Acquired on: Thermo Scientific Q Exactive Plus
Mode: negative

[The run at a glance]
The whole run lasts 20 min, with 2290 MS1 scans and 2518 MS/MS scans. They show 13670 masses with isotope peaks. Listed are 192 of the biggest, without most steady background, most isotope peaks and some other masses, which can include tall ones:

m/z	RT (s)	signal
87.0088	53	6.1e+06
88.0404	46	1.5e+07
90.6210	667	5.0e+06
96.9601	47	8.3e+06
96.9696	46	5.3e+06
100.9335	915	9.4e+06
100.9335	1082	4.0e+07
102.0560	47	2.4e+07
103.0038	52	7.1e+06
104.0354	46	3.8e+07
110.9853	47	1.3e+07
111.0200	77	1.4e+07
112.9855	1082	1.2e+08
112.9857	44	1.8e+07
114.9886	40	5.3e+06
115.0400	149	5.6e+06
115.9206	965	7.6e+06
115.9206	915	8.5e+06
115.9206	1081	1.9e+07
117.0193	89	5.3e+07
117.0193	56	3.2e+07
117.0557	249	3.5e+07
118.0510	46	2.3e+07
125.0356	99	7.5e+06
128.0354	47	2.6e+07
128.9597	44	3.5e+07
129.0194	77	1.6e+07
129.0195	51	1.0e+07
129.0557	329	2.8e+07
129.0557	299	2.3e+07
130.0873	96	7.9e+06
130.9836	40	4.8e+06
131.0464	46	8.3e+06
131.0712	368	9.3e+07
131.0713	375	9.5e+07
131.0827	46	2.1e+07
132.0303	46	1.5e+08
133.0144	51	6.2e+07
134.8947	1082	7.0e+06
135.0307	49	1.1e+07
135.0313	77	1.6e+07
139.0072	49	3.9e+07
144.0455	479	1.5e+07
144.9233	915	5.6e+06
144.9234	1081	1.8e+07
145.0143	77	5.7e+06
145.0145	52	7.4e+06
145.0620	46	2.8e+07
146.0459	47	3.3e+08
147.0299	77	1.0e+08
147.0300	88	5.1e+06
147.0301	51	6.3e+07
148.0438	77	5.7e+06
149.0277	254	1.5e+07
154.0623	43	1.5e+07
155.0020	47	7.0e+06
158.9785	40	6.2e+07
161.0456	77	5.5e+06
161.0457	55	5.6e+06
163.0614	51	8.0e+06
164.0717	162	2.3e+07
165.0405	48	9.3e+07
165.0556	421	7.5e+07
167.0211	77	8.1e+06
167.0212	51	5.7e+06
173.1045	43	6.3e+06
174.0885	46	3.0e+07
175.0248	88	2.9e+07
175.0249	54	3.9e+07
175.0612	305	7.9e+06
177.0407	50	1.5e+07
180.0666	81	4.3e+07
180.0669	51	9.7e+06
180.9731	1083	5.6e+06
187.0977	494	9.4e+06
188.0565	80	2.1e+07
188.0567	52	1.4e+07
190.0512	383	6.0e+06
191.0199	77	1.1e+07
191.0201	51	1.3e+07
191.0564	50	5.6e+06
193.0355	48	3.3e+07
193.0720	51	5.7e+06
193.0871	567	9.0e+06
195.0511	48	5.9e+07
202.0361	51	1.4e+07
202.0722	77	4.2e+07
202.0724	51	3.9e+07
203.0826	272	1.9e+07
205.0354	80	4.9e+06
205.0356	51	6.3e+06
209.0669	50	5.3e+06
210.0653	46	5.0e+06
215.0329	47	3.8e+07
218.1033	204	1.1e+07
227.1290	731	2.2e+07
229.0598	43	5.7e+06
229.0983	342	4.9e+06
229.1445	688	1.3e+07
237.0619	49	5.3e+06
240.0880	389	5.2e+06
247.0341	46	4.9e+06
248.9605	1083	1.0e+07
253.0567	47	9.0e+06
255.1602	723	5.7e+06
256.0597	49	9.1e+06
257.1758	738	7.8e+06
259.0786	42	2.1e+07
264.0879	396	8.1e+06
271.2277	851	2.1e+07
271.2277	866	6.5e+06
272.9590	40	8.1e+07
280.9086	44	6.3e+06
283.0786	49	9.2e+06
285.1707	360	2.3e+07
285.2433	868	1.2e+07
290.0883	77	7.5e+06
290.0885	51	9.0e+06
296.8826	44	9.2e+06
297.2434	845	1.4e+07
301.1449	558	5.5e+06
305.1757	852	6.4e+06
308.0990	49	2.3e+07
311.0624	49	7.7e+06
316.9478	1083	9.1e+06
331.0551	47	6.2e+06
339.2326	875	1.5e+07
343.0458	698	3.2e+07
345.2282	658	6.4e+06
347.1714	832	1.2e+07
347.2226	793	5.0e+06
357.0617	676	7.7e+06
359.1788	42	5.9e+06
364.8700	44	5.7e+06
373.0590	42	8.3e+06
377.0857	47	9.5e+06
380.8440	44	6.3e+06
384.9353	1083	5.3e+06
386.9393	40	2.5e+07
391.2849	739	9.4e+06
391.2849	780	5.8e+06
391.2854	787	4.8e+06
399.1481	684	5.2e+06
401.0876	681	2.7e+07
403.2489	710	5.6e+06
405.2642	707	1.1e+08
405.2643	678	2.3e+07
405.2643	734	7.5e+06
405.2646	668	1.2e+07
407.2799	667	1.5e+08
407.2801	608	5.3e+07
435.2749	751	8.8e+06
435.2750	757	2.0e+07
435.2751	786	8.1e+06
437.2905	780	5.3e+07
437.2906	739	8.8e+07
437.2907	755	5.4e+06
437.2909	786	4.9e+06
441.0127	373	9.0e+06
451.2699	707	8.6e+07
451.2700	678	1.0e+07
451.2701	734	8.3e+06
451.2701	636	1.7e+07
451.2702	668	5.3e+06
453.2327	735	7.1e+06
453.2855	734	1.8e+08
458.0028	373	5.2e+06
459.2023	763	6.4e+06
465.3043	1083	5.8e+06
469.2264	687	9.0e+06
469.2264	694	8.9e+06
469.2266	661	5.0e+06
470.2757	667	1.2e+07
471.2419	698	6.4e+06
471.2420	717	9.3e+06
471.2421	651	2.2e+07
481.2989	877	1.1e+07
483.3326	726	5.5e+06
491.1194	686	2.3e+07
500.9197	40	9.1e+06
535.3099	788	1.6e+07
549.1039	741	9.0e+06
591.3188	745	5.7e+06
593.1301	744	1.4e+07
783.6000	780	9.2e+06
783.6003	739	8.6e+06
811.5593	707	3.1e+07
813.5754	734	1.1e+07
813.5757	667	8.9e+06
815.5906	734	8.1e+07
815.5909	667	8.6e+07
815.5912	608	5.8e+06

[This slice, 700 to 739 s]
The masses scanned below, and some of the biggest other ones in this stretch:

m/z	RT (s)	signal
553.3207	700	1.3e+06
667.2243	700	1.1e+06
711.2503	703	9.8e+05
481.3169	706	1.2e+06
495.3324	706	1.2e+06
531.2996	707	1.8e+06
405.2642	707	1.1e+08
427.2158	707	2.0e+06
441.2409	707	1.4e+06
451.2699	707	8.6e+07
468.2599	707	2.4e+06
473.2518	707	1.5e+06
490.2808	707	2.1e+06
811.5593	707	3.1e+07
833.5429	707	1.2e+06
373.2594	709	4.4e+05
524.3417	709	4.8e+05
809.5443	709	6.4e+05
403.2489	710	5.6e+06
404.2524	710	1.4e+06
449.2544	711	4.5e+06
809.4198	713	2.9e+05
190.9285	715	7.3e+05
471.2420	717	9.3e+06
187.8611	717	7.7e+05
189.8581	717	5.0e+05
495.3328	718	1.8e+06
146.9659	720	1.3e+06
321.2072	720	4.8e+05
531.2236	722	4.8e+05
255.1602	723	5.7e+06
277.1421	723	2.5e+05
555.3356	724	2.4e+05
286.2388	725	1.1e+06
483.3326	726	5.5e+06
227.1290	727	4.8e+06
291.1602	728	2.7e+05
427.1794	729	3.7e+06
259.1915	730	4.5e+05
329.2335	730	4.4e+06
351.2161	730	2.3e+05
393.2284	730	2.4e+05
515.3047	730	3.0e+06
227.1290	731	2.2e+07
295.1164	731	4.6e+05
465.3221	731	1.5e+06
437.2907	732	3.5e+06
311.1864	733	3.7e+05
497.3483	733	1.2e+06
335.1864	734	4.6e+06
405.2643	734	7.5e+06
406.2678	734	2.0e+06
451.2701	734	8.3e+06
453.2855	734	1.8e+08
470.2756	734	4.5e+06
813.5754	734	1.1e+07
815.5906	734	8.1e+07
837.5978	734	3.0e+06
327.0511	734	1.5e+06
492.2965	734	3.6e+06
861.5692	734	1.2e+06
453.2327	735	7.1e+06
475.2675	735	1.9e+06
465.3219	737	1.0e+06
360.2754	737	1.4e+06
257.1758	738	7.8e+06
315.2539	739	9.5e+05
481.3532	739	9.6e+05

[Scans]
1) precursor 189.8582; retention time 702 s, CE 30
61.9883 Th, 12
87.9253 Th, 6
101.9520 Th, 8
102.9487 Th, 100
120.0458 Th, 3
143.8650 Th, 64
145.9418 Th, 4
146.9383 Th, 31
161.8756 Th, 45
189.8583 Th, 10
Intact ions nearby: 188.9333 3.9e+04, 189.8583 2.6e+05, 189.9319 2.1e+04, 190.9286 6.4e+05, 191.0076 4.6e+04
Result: Reads as inorganic or metal-containing ion.

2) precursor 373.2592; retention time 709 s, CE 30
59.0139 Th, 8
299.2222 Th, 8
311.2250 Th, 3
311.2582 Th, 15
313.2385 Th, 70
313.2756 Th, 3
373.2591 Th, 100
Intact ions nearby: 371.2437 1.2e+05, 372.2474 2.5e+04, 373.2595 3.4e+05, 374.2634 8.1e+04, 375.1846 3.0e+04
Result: The ion is C20H37O6-.
Peak formulas, by exact mass: m/z 59.0139 C2H3O2- | m/z 299.2222 C17H31O4- (loss of C3H6O2) | m/z 311.2582 C19H35O3- (loss of CH2O3) | m/z 313.2385 C18H33O4- (loss of C2H4O2) | m/z 373.2591 C20H37O6- (precursor)

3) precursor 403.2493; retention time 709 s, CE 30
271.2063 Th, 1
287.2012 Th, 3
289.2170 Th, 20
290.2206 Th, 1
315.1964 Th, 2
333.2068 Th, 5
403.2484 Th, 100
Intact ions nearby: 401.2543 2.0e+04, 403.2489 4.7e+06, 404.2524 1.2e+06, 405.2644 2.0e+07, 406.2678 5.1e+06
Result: The ion is C24H35O5-. Class: Steroids and steroid derivatives.
Peak formulas, by exact mass: m/z 287.2012 C19H27O2- | m/z 289.2170 C19H29O2- | m/z 315.1964 C20H27O3- (loss of C4H8O2) | m/z 333.2068 C20H29O4- (loss of C4H6O) | m/z 403.2484 C24H35O5- (precursor)

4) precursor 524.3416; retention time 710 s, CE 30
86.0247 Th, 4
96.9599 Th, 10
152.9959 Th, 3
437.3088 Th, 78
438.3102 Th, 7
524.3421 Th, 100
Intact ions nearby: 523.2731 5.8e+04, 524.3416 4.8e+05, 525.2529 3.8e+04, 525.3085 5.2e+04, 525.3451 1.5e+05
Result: Ion C29H50NO5S-; neutral C29H51NO5S, RDBE 5; structure open.
Peak formulas, by exact mass: m/z 86.0247 C3H4NO2- | m/z 96.9599 HO4S- | m/z 437.3088 C26H45O3S- (loss of C3H5NO2) | m/z 524.3421 C29H50NO5S- (precursor)

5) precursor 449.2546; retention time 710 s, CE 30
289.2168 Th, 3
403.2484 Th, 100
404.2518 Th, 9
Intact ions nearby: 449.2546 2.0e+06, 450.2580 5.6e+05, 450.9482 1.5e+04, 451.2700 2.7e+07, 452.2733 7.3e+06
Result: The ion is C25H37O7-. Class: Steroids and steroid derivatives.
Peak formulas, by exact mass: m/z 403.2484 C24H35O5- (loss of CH2O2)

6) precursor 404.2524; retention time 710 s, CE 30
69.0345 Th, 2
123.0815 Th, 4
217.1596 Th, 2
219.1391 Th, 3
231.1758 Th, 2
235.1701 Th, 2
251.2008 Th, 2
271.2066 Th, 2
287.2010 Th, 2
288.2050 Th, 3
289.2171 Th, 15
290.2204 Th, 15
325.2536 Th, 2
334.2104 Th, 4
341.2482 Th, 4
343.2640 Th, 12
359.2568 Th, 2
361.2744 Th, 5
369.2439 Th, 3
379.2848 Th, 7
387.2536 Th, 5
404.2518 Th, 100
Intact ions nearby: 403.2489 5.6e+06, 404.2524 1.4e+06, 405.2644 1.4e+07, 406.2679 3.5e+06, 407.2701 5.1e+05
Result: The ion is C24H35O5-. Class: Steroids and steroid derivatives. What was isolated is the M+1 isotope of that ion.

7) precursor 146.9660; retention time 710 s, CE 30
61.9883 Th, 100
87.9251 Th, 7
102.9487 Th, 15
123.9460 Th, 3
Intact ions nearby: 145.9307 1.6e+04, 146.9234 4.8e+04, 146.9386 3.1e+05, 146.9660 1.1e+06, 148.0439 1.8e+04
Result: Reads as inorganic or metal-containing ion. A better scan would help confirm this.

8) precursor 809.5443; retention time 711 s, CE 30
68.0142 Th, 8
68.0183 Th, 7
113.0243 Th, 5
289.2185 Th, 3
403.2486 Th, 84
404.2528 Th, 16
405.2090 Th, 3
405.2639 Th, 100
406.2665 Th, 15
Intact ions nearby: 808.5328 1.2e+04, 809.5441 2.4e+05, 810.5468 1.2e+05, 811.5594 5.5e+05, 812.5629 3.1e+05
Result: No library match. No formula scored well.

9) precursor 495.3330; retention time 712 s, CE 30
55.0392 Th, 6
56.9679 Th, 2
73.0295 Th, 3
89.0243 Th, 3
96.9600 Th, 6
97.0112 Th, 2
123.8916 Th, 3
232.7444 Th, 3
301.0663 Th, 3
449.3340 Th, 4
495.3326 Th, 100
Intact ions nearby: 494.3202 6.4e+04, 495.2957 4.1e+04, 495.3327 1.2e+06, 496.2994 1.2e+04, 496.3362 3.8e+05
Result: Ion formula probably C28H47O7-. A better scan would help confirm this.

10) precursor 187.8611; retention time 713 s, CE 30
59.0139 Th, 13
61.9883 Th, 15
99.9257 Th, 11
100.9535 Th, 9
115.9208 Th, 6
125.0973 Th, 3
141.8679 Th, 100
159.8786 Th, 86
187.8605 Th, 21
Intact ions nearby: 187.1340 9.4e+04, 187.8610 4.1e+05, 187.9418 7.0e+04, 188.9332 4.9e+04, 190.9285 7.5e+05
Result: Reads as inorganic or metal-containing ion.

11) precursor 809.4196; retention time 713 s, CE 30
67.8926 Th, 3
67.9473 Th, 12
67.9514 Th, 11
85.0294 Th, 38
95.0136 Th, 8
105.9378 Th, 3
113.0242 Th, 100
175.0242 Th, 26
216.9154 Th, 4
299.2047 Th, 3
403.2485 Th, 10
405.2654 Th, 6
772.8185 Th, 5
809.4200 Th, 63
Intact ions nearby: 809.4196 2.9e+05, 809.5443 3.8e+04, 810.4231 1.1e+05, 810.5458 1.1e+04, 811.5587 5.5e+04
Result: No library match. No formula scored well.

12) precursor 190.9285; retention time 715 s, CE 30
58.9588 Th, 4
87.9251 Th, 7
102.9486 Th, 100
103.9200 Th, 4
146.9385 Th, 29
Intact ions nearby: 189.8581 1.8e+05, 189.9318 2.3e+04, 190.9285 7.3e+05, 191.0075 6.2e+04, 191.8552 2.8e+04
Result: Reads as inorganic or metal-containing ion.

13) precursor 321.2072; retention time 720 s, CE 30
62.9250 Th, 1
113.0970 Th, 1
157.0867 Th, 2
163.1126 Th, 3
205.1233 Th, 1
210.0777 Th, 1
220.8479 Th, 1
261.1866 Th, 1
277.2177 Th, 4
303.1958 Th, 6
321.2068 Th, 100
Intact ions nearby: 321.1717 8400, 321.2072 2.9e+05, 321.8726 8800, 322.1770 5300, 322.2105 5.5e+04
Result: The ion is C19H29O4-.
Peak formulas, by exact mass: m/z 113.0970 C7H13O- | m/z 157.0867 C8H13O3- | m/z 163.1126 C11H15O- | m/z 205.1233 C13H17O2- | m/z 261.1866 C17H25O2- (loss of C2H4O2) | m/z 277.2177 C18H29O2- (loss of CO2) | m/z 303.1958 C19H27O3- (loss of H2O) | m/z 321.2068 C19H29O4- (precursor)

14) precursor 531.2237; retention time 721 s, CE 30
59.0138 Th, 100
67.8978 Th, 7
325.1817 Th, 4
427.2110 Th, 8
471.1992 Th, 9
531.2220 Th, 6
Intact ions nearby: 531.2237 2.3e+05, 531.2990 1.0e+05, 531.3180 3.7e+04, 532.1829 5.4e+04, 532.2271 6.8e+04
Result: C28H35O10-; most likely C28H36O10 as [M-H]-. No structure assigned.
Chance of each structure for C28H36O10 [M-H]-: COC1(C)OC(C)(C)C2CC(=O)C3(C)C(CCC4(C)C(C5=CC(OC(C)=O)OC5=O)OC(=O)C5OC543)C21C 0.21 | CC(=O)OC1CC2C(C)(C)OC(=O)CC(O)C2(C)C2C(O)CC3(C)C(c4ccoc4)OC(=O)C4OC43C12C 0.09 | lucibufagin C, CC(=O)OC1CC2(O)CCC3C(C(O)C(=O)C4(C)C(c5ccc(=O)oc5)CCC34O)C2(C)CC1OC(C)=O 0.05 | Nomilinic acid, CC(=O)OC(CC(=O)O)C1(C)C(C(C)(C)O)CC(=O)C2(C)C1CCC1(C)C(c3ccoc3)OC(=O)C3OC312 0.04 | 12alpha-Hydroxyamoorstatin, CC(=O)OC1CC(O)C23COC(O)C1(C)C2CC(O)C1(C)C3C(=O)C(O)C2(C)C(c3ccoc3)CC3OC321 0.03 | something else 0.58
Peak formulas, by exact mass: m/z 59.0138 C2H3O2- | m/z 427.2110 C25H31O6- | m/z 531.2220 C28H35O10- (precursor)

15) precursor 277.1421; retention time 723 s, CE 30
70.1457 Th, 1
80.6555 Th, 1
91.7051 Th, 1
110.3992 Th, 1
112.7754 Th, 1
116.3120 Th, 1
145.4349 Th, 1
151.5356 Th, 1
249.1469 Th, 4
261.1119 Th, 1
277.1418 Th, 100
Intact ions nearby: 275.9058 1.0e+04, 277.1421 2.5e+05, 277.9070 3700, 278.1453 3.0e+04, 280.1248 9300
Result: The ion is C14H22NaO4-. Another ion of the same compound would help confirm this.

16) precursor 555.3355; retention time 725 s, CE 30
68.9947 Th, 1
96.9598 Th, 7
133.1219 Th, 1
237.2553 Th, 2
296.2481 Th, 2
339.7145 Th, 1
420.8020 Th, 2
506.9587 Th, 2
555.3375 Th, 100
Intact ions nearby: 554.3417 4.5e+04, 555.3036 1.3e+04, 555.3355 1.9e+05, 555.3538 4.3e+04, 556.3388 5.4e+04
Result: Ion formula probably C30H49O9-. What was isolated is the M+2 isotope of that ion.

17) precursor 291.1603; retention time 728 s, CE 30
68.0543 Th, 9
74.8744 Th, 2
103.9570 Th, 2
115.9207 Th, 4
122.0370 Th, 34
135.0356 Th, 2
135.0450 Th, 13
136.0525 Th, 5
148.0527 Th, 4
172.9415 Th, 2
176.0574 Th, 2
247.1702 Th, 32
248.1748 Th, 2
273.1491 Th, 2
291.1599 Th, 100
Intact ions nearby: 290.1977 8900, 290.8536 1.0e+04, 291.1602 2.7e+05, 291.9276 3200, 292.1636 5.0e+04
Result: C17H23O4-; most likely C17H24O4 as [M-H]-. No structure assigned.
Chance of each structure for C17H24O4 [M-H]-: Cc1cc(O)cc2c1OC(C)(CCCC(C)C(=O)O)CC2 0.49 | CCC(CC1(C)CCc2cc(O)c(C)c(C)c2O1)C(=O)O 0.04 | something else 0.47
Peak formulas, by exact mass: m/z 122.0370 C7H6O2-• | m/z 135.0450 C8H7O2- | m/z 136.0525 C8H8O2-• | m/z 148.0527 C9H8O2-• | m/z 247.1702 C16H23O2- (loss of CO2) | m/z 273.1491 C17H21O3- (loss of H2O) | m/z 291.1599 C17H23O4- (precursor)

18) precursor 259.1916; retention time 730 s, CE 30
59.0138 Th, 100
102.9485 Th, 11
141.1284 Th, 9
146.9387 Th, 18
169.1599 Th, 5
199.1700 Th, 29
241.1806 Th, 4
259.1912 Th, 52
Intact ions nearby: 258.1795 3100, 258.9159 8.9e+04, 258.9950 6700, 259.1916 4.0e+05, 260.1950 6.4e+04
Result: The ion is C14H27O4-.
Peak formulas, by exact mass: m/z 59.0138 C2H3O2- | m/z 141.1284 C9H17O- | m/z 169.1599 C11H21O- (loss of C3H6O3) | m/z 199.1700 C12H23O2- (loss of C2H4O2) | m/z 259.1912 C14H27O4- (precursor)

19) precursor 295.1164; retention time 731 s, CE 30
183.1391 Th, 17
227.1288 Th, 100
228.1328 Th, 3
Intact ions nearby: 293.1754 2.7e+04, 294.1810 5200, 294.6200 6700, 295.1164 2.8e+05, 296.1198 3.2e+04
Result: A weak lead: FA 12:2;O2, C12H20O4, [M-H+HCOONa]-. Another ion of the same compound would help confirm this.
Peak formulas, by exact mass: m/z 183.1391 C11H19O2- | m/z 227.1288 C12H19O4- (loss of CHNaO2)

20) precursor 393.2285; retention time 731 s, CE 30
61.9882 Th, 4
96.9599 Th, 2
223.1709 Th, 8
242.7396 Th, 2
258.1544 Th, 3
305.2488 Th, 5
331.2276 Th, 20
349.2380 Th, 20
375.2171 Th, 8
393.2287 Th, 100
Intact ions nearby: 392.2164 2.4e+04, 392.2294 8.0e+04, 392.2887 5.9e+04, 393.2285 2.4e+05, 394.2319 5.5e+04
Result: The ion is C22H33O6-.
Peak formulas, by exact mass: m/z 223.1709 C14H23O2- | m/z 305.2488 C20H33O2- (loss of C2O4) | m/z 331.2276 C21H31O3- (loss of CH2O3) | m/z 349.2380 C21H33O4- (loss of CO2) | m/z 375.2171 C22H31O5- (loss of H2O) | m/z 393.2287 C22H33O6- (precursor)

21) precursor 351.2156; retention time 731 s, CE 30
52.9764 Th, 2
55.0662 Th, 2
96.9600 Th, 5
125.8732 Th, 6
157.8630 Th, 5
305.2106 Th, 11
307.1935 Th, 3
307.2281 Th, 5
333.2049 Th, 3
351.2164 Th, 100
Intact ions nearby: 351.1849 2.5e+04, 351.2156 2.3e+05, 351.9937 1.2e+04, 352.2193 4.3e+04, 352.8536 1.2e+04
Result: The ion is C18H32NaO5-. Another ion of the same compound would help confirm this.

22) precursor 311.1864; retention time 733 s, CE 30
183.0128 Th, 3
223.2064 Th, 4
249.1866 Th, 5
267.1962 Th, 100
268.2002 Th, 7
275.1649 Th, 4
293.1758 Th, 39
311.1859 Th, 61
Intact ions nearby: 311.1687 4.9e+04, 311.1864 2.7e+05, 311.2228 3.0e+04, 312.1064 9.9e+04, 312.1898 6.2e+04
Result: C17H27O5-; most likely C17H28O5 as [M-H]-. No structure assigned.
Chance of each structure for C17H28O5 [M-H]-: 11-(2-hydroxy-3,4-dimethyl-5-oxofuran-2-yl)undecanoic acid, CC1=C(C)C(O)(CCCCCCCCCCC(=O)O)OC1=O 0.35 | something else 0.65
Peak formulas, by exact mass: m/z 223.2064 C15H27O- (loss of C2O4) | m/z 249.1866 C16H25O2- (loss of CH2O3) | m/z 267.1962 C16H27O3- (loss of CO2) | m/z 275.1649 C17H23O3- (loss of 2 H2O) | m/z 293.1758 C17H25O4- (loss of H2O) | m/z 311.1859 C17H27O5- (precursor)

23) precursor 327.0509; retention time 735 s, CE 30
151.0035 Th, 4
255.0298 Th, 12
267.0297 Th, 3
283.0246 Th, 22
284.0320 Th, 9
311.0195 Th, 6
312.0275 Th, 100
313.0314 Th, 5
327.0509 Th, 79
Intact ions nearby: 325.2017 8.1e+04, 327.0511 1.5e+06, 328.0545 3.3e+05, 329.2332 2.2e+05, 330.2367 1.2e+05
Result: C17H11O7-; most likely C17H12O7 as [M-H]-. No structure assigned.

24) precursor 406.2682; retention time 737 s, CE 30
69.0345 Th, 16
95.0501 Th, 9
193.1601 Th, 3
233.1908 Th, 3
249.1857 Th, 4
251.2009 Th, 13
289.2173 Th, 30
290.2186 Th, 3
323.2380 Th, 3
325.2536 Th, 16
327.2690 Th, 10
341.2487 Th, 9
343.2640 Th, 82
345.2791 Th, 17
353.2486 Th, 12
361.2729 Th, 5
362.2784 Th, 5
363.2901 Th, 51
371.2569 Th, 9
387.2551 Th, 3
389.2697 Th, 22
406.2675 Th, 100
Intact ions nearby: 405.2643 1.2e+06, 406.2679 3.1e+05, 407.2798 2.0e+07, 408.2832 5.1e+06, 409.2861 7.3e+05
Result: C24H37O5-; most likely C24H38O5 as [M-H]-. No structure assigned. Class: Steroids and steroid derivatives. What was isolated is the M+1 isotope of that ion.

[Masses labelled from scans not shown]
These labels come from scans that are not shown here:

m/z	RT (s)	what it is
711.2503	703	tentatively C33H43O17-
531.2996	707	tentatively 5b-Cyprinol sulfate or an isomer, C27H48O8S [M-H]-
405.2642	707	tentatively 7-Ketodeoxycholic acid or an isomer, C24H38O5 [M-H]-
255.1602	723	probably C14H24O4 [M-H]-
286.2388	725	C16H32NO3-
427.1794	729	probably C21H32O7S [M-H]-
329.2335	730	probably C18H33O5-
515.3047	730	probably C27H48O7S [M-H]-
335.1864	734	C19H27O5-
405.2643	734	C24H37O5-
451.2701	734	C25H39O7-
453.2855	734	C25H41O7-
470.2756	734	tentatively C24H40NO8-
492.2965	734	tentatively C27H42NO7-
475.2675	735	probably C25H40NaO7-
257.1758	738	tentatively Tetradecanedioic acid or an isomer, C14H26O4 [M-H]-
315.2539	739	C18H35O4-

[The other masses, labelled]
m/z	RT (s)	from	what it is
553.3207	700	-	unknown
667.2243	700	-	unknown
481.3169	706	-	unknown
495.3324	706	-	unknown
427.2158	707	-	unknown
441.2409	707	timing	probably [M+Cl]- of the molecule that gives 405.2642 (tentatively 7-Ketodeoxycholic acid or an isomer)
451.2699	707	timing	probably [M+HCOO]- of the molecule that gives 405.2642 (tentatively 7-Ketodeoxycholic acid or an isomer)
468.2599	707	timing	probably [M+NO3]- of the molecule that gives 405.2642 (tentatively 7-Ketodeoxycholic acid or an isomer)
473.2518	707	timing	probably [M-H+HCOONa]- of the molecule that gives 405.2642 (tentatively 7-Ketodeoxycholic acid or an isomer)
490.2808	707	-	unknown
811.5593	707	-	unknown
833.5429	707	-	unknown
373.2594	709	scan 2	C20H37O6-
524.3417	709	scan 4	C29H50NO5S-
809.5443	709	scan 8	unknown
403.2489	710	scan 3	C24H35O5-
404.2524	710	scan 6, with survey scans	probably an isotope peak of 403.2489
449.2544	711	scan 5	C25H37O7-
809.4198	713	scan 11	unknown
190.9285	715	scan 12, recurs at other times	probably an inorganic or metal-containing ion (perhaps background, or a peak's tail)
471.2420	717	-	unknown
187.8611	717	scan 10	probably an inorganic or metal-containing ion
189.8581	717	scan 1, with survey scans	probably an isotope peak of 187.8611
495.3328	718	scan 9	tentatively C28H47O7-
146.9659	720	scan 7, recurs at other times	probably an inorganic or metal-containing ion (perhaps background, or a peak's tail)
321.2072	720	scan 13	C19H29O4-
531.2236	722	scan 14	probably C28H36O10 [M-H]-
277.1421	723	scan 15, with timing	probably [M+Na-2H]- of the molecule that gives 255.1602 (C14H24O4)
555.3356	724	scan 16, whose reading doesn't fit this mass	unknown
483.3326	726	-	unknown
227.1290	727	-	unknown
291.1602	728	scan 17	probably C17H24O4 [M-H]-
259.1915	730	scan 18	C14H27O4-
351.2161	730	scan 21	probably C18H32NaO5-
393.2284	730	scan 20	C22H33O6-
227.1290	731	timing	probably [M-H]- of the molecule that gives 295.1164 (tentatively FA 12:2;O2)
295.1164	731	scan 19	tentatively FA 12:2;O2, C12H20O4 [M-H+HCOONa]-
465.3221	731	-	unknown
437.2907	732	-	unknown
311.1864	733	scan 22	probably C17H28O5 [M-H]-
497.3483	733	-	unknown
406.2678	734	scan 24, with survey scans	probably an isotope peak of 405.2643
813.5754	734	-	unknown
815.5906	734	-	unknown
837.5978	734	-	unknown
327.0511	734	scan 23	probably C17H12O7 [M-H]-
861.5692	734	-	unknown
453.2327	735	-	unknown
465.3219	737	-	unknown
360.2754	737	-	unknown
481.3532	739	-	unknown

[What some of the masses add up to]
- At 707 s, 5 masses probably come from one molecule, tentatively 7-Ketodeoxycholic acid or an isomer (C24H38O5): 405.2642 [M-H]-, 451.2699 [M+HCOO]-, 441.2409 [M+Cl]-, 468.2599 [M+NO3]- and 473.2518 [M-H+HCOONa]-.
- At 723 s, 2 masses probably come from one molecule, C14H24O4: 255.1602 [M-H]- and 277.1421 [M+Na-2H]-.
- At 731 s, 2 masses probably come from one molecule, tentatively FA 12:2;O2 (C12H20O4): 295.1164 [M-H+HCOONa]- and 227.1290 [M-H]-.